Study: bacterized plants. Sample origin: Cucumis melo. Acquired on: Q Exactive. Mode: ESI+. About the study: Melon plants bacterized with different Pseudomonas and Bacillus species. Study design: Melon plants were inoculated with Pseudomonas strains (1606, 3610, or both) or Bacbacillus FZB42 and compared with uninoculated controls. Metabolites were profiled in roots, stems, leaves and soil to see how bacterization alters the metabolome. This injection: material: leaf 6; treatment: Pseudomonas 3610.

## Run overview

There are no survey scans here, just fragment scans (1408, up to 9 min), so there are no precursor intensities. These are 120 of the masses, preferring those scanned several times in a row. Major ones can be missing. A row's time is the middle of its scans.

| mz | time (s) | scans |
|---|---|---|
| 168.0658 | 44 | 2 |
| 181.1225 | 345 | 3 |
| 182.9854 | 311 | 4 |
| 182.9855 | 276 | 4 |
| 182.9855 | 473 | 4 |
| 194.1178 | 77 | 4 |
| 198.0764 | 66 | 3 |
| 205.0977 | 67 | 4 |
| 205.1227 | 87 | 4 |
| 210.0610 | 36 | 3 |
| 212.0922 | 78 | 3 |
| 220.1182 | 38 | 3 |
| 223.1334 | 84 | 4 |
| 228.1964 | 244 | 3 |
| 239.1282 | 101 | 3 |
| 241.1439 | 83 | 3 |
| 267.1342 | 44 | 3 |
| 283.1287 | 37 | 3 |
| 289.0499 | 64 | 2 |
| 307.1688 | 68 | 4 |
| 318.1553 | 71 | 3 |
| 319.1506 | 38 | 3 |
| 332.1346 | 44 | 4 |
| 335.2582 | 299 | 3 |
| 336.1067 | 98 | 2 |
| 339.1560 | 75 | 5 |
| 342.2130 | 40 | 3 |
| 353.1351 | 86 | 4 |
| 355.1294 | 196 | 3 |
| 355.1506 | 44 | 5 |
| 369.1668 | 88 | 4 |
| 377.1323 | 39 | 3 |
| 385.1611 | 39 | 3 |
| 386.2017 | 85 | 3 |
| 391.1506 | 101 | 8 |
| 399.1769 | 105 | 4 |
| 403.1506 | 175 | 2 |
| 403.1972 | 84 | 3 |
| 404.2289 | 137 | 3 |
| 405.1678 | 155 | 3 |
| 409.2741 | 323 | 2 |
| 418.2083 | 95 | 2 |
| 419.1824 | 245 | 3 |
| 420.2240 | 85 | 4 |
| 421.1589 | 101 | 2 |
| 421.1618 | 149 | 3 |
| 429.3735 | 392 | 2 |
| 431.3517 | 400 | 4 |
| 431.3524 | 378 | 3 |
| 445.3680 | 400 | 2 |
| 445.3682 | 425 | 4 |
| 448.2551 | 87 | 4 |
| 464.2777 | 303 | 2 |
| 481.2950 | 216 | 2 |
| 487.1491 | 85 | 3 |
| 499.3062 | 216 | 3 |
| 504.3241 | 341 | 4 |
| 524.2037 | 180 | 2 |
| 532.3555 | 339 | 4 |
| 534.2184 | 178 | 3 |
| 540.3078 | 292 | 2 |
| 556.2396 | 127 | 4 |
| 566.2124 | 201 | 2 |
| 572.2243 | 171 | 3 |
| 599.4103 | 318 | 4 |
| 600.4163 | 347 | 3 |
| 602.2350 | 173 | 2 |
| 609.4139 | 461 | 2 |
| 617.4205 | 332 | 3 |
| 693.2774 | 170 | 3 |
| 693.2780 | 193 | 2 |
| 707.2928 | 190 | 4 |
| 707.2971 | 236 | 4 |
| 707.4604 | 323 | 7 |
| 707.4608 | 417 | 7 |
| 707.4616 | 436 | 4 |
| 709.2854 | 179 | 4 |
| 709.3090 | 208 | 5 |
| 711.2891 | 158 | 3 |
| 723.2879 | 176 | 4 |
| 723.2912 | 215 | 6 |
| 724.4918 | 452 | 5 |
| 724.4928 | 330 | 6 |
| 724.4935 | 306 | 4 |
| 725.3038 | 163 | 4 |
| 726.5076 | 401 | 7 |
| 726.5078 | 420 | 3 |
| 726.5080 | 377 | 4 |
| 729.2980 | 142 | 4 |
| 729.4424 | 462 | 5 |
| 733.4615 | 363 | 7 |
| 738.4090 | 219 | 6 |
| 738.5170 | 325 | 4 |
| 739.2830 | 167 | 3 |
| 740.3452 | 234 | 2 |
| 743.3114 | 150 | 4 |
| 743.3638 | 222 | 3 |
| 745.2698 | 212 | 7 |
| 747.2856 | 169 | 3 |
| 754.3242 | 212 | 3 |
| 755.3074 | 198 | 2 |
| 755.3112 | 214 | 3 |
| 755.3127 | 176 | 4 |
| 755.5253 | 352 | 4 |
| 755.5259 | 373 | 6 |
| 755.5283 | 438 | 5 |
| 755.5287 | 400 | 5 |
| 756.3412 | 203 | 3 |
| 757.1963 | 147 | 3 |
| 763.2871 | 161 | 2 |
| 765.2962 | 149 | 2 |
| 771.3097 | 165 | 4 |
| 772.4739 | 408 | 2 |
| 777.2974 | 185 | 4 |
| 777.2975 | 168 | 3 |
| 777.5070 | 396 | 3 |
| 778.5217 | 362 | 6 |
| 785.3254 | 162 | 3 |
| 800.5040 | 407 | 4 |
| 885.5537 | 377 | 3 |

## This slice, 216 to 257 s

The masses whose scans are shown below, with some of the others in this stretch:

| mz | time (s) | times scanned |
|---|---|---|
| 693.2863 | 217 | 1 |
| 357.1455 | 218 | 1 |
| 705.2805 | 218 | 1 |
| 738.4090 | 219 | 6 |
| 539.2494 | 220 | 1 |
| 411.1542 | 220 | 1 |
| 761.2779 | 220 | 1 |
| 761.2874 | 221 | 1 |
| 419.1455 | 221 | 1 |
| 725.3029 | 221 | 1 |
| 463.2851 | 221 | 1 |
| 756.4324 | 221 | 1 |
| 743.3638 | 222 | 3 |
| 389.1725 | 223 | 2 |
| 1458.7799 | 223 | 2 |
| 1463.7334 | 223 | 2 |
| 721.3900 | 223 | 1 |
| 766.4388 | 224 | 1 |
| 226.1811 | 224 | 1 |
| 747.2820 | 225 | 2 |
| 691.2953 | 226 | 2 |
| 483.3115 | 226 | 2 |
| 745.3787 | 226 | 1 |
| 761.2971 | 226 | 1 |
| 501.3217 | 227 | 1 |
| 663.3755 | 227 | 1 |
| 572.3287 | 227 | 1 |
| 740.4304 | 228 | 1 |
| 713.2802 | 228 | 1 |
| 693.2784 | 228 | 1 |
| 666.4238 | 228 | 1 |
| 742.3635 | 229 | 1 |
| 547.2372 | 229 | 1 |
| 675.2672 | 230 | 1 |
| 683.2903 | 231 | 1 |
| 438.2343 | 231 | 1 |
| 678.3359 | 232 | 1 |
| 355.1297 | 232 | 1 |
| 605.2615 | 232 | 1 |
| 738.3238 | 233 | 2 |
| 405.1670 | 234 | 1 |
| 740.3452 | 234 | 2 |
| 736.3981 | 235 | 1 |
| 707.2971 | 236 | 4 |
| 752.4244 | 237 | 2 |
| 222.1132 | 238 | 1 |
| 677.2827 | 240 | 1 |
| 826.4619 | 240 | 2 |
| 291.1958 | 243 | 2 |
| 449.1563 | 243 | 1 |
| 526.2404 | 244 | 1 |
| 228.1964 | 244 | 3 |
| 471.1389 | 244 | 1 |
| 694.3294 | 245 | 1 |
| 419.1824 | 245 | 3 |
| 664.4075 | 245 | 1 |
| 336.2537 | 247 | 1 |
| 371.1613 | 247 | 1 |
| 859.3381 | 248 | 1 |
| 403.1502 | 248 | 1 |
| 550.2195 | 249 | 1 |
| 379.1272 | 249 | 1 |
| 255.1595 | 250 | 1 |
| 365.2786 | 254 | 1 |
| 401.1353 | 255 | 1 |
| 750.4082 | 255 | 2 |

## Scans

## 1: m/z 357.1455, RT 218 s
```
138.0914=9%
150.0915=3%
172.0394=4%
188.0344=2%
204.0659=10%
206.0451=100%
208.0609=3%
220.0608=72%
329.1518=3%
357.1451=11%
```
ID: The ion is C19H21N2O5+. Estimated probability 0.93.
Annotated peaks: 138.0914 C8H12NO+; 172.0394 C10H6NO2+; 204.0659 C11H10NO3+; 206.0451 C10H8NO4+; 220.0608 C11H10NO4+; 357.1451 C19H21N2O5+ precursor

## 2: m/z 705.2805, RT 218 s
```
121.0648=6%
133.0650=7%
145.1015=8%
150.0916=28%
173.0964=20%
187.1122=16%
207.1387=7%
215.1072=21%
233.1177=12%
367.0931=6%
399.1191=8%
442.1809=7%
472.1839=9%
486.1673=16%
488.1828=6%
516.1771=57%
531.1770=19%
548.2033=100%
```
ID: Small ions: 150.0916 C9H12NO+, 145.1015 C11H13+, 121.0648 C8H9O+. Formula: undetermined. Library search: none.

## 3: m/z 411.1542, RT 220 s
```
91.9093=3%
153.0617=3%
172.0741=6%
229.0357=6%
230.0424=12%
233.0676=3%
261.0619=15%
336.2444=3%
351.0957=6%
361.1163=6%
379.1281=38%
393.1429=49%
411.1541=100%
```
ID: Reads as metal adduct ion. Estimated probability 0.71.

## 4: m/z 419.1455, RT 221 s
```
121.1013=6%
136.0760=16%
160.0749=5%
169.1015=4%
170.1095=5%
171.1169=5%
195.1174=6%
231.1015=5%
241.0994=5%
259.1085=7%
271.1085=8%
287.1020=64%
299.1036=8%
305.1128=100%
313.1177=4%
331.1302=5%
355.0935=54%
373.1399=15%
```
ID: C20H23N2O8+; most likely C20H22N2O8 as [M+H]+. No structure assigned. Estimated probability 0.74.
Annotated peaks: 121.1013 C9H13+; 136.0760 C8H10NO+; 160.0749 C10H10NO+; 169.1015 C13H13+; 171.1169 C13H15+; 195.1174 C15H15+; 231.1015 C14H15O3+; 259.1085 C14H15N2O3+; 271.1085 C15H15N2O3+; 287.1020 C15H15N2O4+; 299.1036 C16H15N2O4+; 305.1128 C15H17N2O5+; 313.1177 C17H17N2O4+; 331.1302 C17H19N2O5+ (loss of C3H4O3); 355.0935 C18H15N2O6+; 373.1399 C19H21N2O6+ (loss of CH2O2)

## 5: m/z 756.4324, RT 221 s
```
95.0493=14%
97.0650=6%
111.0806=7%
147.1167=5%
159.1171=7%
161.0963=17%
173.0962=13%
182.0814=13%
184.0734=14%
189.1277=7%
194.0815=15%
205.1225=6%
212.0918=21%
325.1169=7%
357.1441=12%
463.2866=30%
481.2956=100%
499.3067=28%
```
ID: Small ions: 159.1171 C12H15+, 147.1167 C11H15+, 111.0806 C7H11O+, 97.0650 C6H9O+, 95.0493 C6H7O+. Formula: undetermined. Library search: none.

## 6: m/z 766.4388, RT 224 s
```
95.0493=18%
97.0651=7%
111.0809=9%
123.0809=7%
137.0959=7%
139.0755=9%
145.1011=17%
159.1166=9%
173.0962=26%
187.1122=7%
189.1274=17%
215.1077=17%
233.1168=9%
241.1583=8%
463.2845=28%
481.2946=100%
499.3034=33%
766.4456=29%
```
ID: C40H64NO13+; most likely C40H60O13 as [M+NH4]+. No structure assigned. Estimated probability 0.90. Likely class: Steroids and steroid derivatives.
Annotated peaks: 95.0493 C6H7O+; 97.0651 C6H9O+; 111.0809 C7H11O+; 123.0809 C8H11O+; 137.0959 C9H13O+; 139.0755 C8H11O2+; 145.1011 C11H13+; 159.1166 C12H15+; 173.0962 C12H13O+; 187.1122 C13H15O+; 189.1274 C13H17O+; 215.1077 C14H15O2+; 233.1168 C14H17O3+; 241.1583 C17H21O+; 481.2946 C30H41O5+; 766.4456 C40H64NO13+ precursor

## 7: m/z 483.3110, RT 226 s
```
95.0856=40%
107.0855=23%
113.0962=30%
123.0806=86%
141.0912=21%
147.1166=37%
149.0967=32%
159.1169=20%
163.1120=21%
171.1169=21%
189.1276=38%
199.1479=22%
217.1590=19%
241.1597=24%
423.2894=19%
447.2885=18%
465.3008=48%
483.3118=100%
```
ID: The ion is C30H43O5+. Estimated probability 1.00. Likely class: Steroids and steroid derivatives.
Annotated peaks: 95.0856 C7H11+; 107.0855 C8H11+; 113.0962 C7H13O+; 123.0806 C8H11O+; 141.0912 C8H13O2+; 147.1166 C11H15+; 149.0967 C10H13O+; 159.1169 C12H15+; 163.1120 C11H15O+; 171.1169 C13H15+; 189.1276 C13H17O+; 199.1479 C15H19+; 217.1590 C15H21O+; 241.1597 C17H21O+; 423.2894 C28H39O3+ (loss of C2H4O2); 447.2885 C30H39O3+ (loss of 2 H2O); 465.3008 C30H41O4+ (loss of H2O); 483.3118 C30H43O5+ precursor

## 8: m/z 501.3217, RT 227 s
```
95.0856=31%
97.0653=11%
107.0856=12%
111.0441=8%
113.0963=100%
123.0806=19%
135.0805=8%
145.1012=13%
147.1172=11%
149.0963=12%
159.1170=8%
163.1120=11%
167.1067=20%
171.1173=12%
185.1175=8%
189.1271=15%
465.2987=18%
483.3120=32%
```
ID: The ion is C30H45O6+. Estimated probability 1.00. Likely class: Steroids and steroid derivatives.
Annotated peaks: 95.0856 C7H11+; 97.0653 C6H9O+; 107.0856 C8H11+; 111.0441 C6H7O2+; 113.0963 C7H13O+; 123.0806 C8H11O+; 135.0805 C9H11O+; 145.1012 C11H13+; 147.1172 C11H15+; 149.0963 C10H13O+; 159.1170 C12H15+; 163.1120 C11H15O+; 167.1067 C10H15O2+; 171.1173 C13H15+; 185.1175 C10H17O3+; 189.1271 C13H17O+; 483.3120 C30H43O5+ (loss of H2O)

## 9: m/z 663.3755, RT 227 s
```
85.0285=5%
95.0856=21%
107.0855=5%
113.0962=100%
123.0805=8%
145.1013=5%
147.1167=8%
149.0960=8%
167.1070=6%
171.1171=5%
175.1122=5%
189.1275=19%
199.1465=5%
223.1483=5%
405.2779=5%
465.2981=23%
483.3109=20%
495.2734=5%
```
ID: The ion is C36H55O11+. Estimated probability 0.99. Likely class: Steroids and steroid derivatives.
Annotated peaks: 85.0285 C4H5O2+; 95.0856 C7H11+; 107.0855 C8H11+; 113.0962 C7H13O+; 123.0805 C8H11O+; 145.1013 C11H13+; 147.1167 C11H15+; 149.0960 C10H13O+; 167.1070 C10H15O2+; 171.1171 C13H15+; 175.1122 C12H15O+; 189.1275 C13H17O+; 223.1483 C17H19+; 405.2779 C28H37O2+; 483.3109 C30H43O5+

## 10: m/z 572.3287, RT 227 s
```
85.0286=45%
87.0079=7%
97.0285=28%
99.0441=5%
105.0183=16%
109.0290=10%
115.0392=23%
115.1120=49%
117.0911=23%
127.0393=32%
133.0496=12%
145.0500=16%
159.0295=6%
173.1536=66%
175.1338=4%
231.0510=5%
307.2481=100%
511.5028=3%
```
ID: C25H50NO13+; most likely C25H46O13 as [M+NH4]+. No structure assigned. Estimated probability 0.95.
Annotated peaks: 85.0286 C4H5O2+; 87.0079 C3H3O3+; 97.0285 C5H5O2+; 99.0441 C5H7O2+; 105.0183 C3H5O4+; 109.0290 C6H5O2+; 115.0392 C5H7O3+; 115.1120 C7H15O+; 117.0911 C6H13O2+; 127.0393 C6H7O3+; 133.0496 C5H9O4+; 145.0500 C6H9O4+; 159.0295 C6H7O5+; 173.1536 C10H21O2+; 175.1338 C9H19O3+; 231.0510 C9H11O7+; 307.2481 C16H35O5+

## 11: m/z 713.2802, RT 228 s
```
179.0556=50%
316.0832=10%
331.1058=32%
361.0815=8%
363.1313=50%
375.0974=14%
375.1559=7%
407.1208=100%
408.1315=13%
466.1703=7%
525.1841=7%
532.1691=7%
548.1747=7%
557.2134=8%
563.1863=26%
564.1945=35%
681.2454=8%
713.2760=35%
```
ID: Best ion formula, uncertain: C36H42N4NaO10+. This ion alone may not settle the call. Estimated probability 0.61.
Annotated peaks: 331.1058 C18H16N2NaO3+; 361.0815 C20H13N2O5+; 375.0974 C21H15N2O5+; 408.1315 C23H19N3NaO3+; 525.1841 C25H30N2NaO9+; 532.1691 C26H27N3NaO8+; 563.1863 C27H30N3NaO9+•; 564.1945 C27H31N3NaO9+; 713.2760 C36H42N4NaO10+ precursor

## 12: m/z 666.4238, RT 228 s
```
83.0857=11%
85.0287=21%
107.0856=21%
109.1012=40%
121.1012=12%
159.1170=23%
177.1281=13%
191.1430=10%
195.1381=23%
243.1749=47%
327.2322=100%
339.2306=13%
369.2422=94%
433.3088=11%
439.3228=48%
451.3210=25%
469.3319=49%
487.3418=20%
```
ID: C36H60NO10+; most likely C36H56O10 as [M+NH4]+. No structure assigned. Estimated probability 0.91.
Annotated peaks: 83.0857 C6H11+; 85.0287 C4H5O2+; 107.0856 C8H11+; 109.1012 C8H13+; 121.1012 C9H13+; 159.1170 C12H15+; 177.1281 C12H17O+; 191.1430 C13H19O+; 195.1381 C12H19O2+; 243.1749 C17H23O+; 327.2322 C22H31O2+; 369.2422 C24H33O3+; 439.3228 C29H43O3+; 469.3319 C30H45O4+; 487.3418 C30H47O5+

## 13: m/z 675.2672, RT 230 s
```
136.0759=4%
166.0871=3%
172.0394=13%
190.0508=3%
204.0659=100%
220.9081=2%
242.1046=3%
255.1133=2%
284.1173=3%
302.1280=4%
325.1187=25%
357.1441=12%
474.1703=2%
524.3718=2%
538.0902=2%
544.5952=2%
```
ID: Best ion formula, uncertain: C35H39N4O10+. Estimated probability 0.73. Likely class: Tetrapyrroles and derivatives.
Annotated peaks: 172.0394 C10H6NO2+; 204.0659 C11H10NO3+; 325.1187 C18H17N2O4+; 357.1441 C19H21N2O5+

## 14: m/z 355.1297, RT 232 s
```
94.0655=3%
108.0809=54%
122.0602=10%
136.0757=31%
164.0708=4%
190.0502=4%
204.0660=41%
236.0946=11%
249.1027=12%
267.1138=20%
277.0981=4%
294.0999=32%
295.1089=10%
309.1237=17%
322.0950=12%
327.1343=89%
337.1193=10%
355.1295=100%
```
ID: The ion is C19H19N2O5+. Estimated probability 0.95.
Annotated peaks: 108.0809 C7H10N+; 122.0602 C7H8NO+; 136.0757 C8H10NO+; 164.0708 C9H10NO2+; 190.0502 C10H8NO3+; 204.0660 C11H10NO3+; 236.0946 C15H12N2O+•; 249.1027 C16H13N2O+; 267.1138 C16H15N2O2+ (loss of C3H4O3); 277.0981 C17H13N2O2+ (loss of C2H6O3); 294.0999 C17H14N2O3+•; 295.1089 C17H15N2O3+ (loss of C2H4O2); 309.1237 C18H17N2O3+ (loss of CH2O2); 322.0950 C18H14N2O4+•; 327.1343 C18H19N2O4+ (loss of CO); 337.1193 C19H17N2O4+ (loss of H2O); 355.1295 C19H19N2O5+ precursor

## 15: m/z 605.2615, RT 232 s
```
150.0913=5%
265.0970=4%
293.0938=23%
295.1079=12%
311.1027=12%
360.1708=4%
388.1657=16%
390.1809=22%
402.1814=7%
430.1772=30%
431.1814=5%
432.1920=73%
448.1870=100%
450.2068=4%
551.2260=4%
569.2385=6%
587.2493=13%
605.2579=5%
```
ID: C32H37N4O8+; most likely C32H36N4O8 as [M+H]+. No structure assigned. Estimated probability 0.80. Likely class: Tetrapyrroles and derivatives.
Annotated peaks: 150.0913 C9H12NO+; 265.0970 C16H13N2O2+; 295.1079 C17H15N2O3+; 311.1027 C17H15N2O4+; 388.1657 C23H22N3O3+; 390.1809 C23H24N3O3+; 402.1814 C24H24N3O3+; 430.1772 C25H24N3O4+; 432.1920 C25H26N3O4+; 448.1870 C25H26N3O5+; 450.2068 C30H28NO3+; 569.2385 C32H33N4O6+ (loss of 2 H2O); 587.2493 C32H35N4O7+ (loss of H2O); 605.2579 C32H37N4O8+ precursor

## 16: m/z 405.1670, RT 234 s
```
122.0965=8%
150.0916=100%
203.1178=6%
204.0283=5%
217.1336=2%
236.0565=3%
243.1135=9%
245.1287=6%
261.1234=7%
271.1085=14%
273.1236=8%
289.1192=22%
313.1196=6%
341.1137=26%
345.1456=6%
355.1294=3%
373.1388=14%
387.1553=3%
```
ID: Candidate ion formulas, none certain: C20H25N2O7+ 0.60. If right, neutral C20H24N2O7, [M+H]+. Assuming C20H25N2O7+: fragment formulas: 373.1388 C19H21N2O6+, 345.1456 C18H21N2O5+, 341.1137 C18H17N2O5+, 313.1196 C17H17N2O4+, 289.1192 C15H17N2O4+, 273.1236 C15H17N2O3+, 271.1085 C15H15N2O3+, 261.1234 C14H17N2O3+, 245.1287 C14H17N2O2+, 243.1135 C14H15N2O2+, 203.1178 C12H15N2O+, 150.0916 C9H12NO+, 122.0965 C8H12N+. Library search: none.

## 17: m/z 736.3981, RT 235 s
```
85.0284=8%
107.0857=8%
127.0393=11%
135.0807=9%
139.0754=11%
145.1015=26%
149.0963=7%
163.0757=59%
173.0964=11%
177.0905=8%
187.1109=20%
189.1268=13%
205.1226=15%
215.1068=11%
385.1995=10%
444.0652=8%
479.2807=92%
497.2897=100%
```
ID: Small ions: 149.0963 C10H13O+, 145.1015 C11H13+, 135.0807 C9H11O+, 127.0393 C6H7O3+, 107.0857 C8H11+, 85.0284 C4H5O2+. Formula: undetermined. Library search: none.

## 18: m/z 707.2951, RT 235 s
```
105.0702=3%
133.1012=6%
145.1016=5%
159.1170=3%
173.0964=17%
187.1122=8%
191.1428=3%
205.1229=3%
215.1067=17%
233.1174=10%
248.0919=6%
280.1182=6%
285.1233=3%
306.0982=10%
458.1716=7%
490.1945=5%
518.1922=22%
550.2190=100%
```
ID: Small ions: 145.1016 C11H13+, 133.1012 C10H13+. Formula: undetermined. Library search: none.

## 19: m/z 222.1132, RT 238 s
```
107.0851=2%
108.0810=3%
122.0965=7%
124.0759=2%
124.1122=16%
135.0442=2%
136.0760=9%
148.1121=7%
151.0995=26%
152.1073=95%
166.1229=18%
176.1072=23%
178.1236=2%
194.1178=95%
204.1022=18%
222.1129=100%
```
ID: C12H16NO3+; most likely C12H15NO3 as [M+H]+. No structure assigned. Estimated probability 0.91.
Annotated peaks: 122.0965 C8H12N+; 124.1122 C8H14N+ (loss of C4H2O3); 136.0760 C8H10NO+ (loss of C4H6O2); 148.1121 C10H14N+ (loss of C2H2O3); 151.0995 C9H13NO+•; 152.1073 C9H14NO+ (loss of C3H2O2); 166.1229 C10H16NO+ (loss of C2O2); 176.1072 C11H14NO+ (loss of CH2O2); 194.1178 C11H16NO2+ (loss of CO); 204.1022 C12H14NO2+ (loss of H2O); 222.1129 C12H16NO3+ precursor

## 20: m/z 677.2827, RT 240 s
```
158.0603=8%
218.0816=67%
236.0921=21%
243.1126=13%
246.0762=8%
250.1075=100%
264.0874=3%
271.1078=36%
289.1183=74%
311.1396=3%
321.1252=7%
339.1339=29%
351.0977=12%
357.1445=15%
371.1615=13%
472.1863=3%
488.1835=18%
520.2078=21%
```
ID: Candidate ion formulas, none certain: C35H41N4O10+ 0.13. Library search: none.

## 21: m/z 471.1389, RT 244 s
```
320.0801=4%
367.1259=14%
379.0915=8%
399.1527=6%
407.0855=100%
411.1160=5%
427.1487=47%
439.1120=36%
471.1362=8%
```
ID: Neutral losses: CH4O to 439.1120, CO2 to 427.1487. Candidate ion formulas, none certain: C27H23N2O4S+ 0.11; C21H24N2NaO9+ 0.10. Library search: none.

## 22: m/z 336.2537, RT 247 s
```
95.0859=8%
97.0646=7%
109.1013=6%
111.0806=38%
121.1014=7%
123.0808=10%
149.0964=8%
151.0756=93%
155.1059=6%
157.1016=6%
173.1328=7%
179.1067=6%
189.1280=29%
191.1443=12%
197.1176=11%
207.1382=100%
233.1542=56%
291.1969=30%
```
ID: The ion is C20H34NO3+. Estimated probability 0.99.
Annotated peaks: 95.0859 C7H11+; 97.0646 C6H9O+; 109.1013 C8H13+; 111.0806 C7H11O+; 121.1014 C9H13+; 123.0808 C8H11O+; 149.0964 C10H13O+; 151.0756 C9H11O2+; 155.1059 C9H15O2+; 157.1016 C12H13+; 173.1328 C13H17+; 179.1067 C11H15O2+; 189.1280 C13H17O+; 197.1176 C11H17O3+; 207.1382 C13H19O2+; 233.1542 C15H21O2+

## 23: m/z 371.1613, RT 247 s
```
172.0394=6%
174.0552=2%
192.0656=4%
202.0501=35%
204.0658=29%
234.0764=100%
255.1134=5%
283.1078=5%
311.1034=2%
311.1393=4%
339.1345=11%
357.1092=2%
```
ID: Neutral losses: CH4O to 339.1345. Candidate ion formulas, none certain: C20H23N2O5+ 0.62. If right, neutral C20H22N2O5, [M+H]+. Assuming C20H23N2O5+: fragments: 339.1345 C19H19N2O4+, 311.1393 C18H19N2O3+, 283.1078 C16H15N2O3+, 255.1134 C15H15N2O2+, 234.0764 C12H12NO4+, 204.0658 C11H10NO3+, 202.0501 C11H8NO3+, 192.0656 C10H10NO3+, 172.0394 C10H6NO2+. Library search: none.

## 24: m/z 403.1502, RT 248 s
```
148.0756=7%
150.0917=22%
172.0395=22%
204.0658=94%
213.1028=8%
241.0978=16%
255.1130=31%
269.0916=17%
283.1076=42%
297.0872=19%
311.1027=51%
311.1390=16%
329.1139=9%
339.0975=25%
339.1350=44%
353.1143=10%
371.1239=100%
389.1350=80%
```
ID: Best ion formula, uncertain: C20H23N2O7+. Estimated probability 0.63.
Annotated peaks: 148.0756 C9H10NO+; 150.0917 C9H12NO+; 172.0395 C10H6NO2+; 204.0658 C11H10NO3+; 213.1028 C13H13N2O+; 241.0978 C14H13N2O2+; 255.1130 C15H15N2O2+; 269.0916 C15H13N2O3+; 283.1076 C16H15N2O3+; 297.0872 C16H13N2O4+; 311.1027 C17H15N2O4+ (loss of C3H8O3); 311.1390 C18H19N2O3+ (loss of C2H4O4); 329.1139 C17H17N2O5+ (loss of C3H6O2); 339.0975 C18H15N2O5+; 339.1350 C19H19N2O4+ (loss of CH2O2 + H2O); 353.1143 C19H17N2O5+; 371.1239 C19H19N2O6+ (loss of CH4O); 389.1350 C19H21N2O7+ (loss of CH2)

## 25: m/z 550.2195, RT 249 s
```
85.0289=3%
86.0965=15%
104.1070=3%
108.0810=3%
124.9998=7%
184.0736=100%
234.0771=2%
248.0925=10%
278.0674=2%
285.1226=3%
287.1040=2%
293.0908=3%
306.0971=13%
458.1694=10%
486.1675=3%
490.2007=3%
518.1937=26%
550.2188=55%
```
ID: Neutral losses: CH4O to 518.1937. Small ions: 86.0965 C5H12N+. Candidate ion formulas, none certain: C29H32N3O8+ 0.38; C24H37N3NaO8S+ 0.11. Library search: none.

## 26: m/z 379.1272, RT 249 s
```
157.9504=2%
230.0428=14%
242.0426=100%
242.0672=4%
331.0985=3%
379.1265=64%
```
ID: Best ion formula, uncertain: C19H20N2NaO5+. This ion alone may not settle the call. Estimated probability 0.74.
Annotated peaks: 230.0428 C10H9NNaO4+; 242.0426 C11H9NNaO4+; 379.1265 C19H20N2NaO5+ precursor

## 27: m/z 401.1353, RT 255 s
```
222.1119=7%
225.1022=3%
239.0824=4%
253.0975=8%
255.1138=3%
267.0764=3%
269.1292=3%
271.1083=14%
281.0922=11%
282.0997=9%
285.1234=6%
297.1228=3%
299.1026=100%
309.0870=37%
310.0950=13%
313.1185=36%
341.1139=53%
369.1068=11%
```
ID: Neutral losses: C2H4O2 to 341.1139. Candidate ion formulas, none certain: C20H21N2O7+ 0.65. If right, neutral C20H20N2O7, [M+H]+. Assuming C20H21N2O7+: assigned ions: 341.1139 C18H17N2O5+, 313.1185 C17H17N2O4+, 309.0870 C17H13N2O4+, 299.1026 C16H15N2O4+, 285.1234 C16H17N2O3+, 281.0922 C16H13N2O3+, 271.1083 C15H15N2O3+, 253.0975 C15H13N2O2+, 222.1119 C12H16NO3+. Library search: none.

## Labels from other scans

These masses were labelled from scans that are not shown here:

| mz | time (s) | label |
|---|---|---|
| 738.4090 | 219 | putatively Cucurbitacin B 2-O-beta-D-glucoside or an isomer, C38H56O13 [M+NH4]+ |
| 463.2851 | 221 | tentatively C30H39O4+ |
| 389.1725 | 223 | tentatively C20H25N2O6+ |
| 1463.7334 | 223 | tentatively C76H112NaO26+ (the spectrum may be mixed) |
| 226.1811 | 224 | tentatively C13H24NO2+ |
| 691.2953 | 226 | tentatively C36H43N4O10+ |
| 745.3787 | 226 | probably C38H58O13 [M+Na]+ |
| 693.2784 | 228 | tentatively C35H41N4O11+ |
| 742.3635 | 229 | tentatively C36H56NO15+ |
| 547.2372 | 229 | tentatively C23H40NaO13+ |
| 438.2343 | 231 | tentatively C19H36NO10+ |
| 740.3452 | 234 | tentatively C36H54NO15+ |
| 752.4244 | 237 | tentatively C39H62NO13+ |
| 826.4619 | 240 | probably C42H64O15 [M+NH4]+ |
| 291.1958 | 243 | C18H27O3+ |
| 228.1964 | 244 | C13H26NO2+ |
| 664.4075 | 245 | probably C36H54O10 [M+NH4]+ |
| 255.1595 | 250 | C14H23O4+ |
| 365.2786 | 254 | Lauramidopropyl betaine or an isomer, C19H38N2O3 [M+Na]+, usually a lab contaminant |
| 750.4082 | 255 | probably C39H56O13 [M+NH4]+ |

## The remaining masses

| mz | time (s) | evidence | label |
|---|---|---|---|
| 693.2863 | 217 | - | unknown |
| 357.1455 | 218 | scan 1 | C19H21N2O5+ |
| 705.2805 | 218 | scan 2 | unknown |
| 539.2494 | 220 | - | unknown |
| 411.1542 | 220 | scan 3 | probably a metal adduct ion |
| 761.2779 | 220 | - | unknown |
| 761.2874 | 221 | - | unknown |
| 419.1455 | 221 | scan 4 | probably C20H22N2O8 [M+H]+ |
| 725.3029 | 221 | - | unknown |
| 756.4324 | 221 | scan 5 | unknown |
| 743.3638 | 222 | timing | probably [M+Na]+ of the molecule that gives 738.4090 (putatively Cucurbitacin B 2-O-beta-D-glucoside or an isomer) |
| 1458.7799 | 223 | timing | probably [2M+NH4]+ of the molecule that gives 738.4090 (putatively Cucurbitacin B 2-O-beta-D-glucoside or an isomer) |
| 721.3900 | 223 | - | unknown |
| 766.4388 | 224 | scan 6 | probably C40H60O13 [M+NH4]+ |
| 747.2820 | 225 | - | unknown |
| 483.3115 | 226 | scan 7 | C30H43O5+ |
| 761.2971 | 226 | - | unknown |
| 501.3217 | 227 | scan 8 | C30H45O6+ |
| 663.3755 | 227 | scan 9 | C36H55O11+ |
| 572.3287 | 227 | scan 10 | probably C25H46O13 [M+NH4]+ |
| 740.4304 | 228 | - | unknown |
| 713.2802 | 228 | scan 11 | tentatively C36H42N4NaO10+ |
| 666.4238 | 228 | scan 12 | probably C36H56O10 [M+NH4]+ |
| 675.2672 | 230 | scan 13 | tentatively C35H39N4O10+ |
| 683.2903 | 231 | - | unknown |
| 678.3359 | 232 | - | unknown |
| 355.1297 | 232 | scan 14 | C19H19N2O5+ |
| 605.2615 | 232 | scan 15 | probably C32H36N4O8 [M+H]+ |
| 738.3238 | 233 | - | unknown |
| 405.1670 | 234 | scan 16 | unknown |
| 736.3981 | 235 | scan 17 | unknown |
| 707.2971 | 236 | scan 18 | unknown |
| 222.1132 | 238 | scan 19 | probably C12H15NO3 [M+H]+ |
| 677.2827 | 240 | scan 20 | unknown |
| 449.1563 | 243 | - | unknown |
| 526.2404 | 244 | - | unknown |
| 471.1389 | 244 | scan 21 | unknown |
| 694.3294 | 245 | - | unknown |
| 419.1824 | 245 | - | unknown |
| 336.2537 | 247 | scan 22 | C20H34NO3+ |
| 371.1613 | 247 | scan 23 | unknown |
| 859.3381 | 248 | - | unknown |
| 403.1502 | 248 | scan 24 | tentatively C20H23N2O7+ |
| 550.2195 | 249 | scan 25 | unknown |
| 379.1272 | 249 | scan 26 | tentatively C19H20N2NaO5+ |
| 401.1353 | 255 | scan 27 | unknown |

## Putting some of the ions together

- At 219 s, 3 masses probably come from one molecule, putatively Cucurbitacin B 2-O-beta-D-glucoside or an isomer (C38H56O13): 738.4090 [M+NH4]+, 743.3638 [M+Na]+ and 1458.7799 [2M+NH4]+.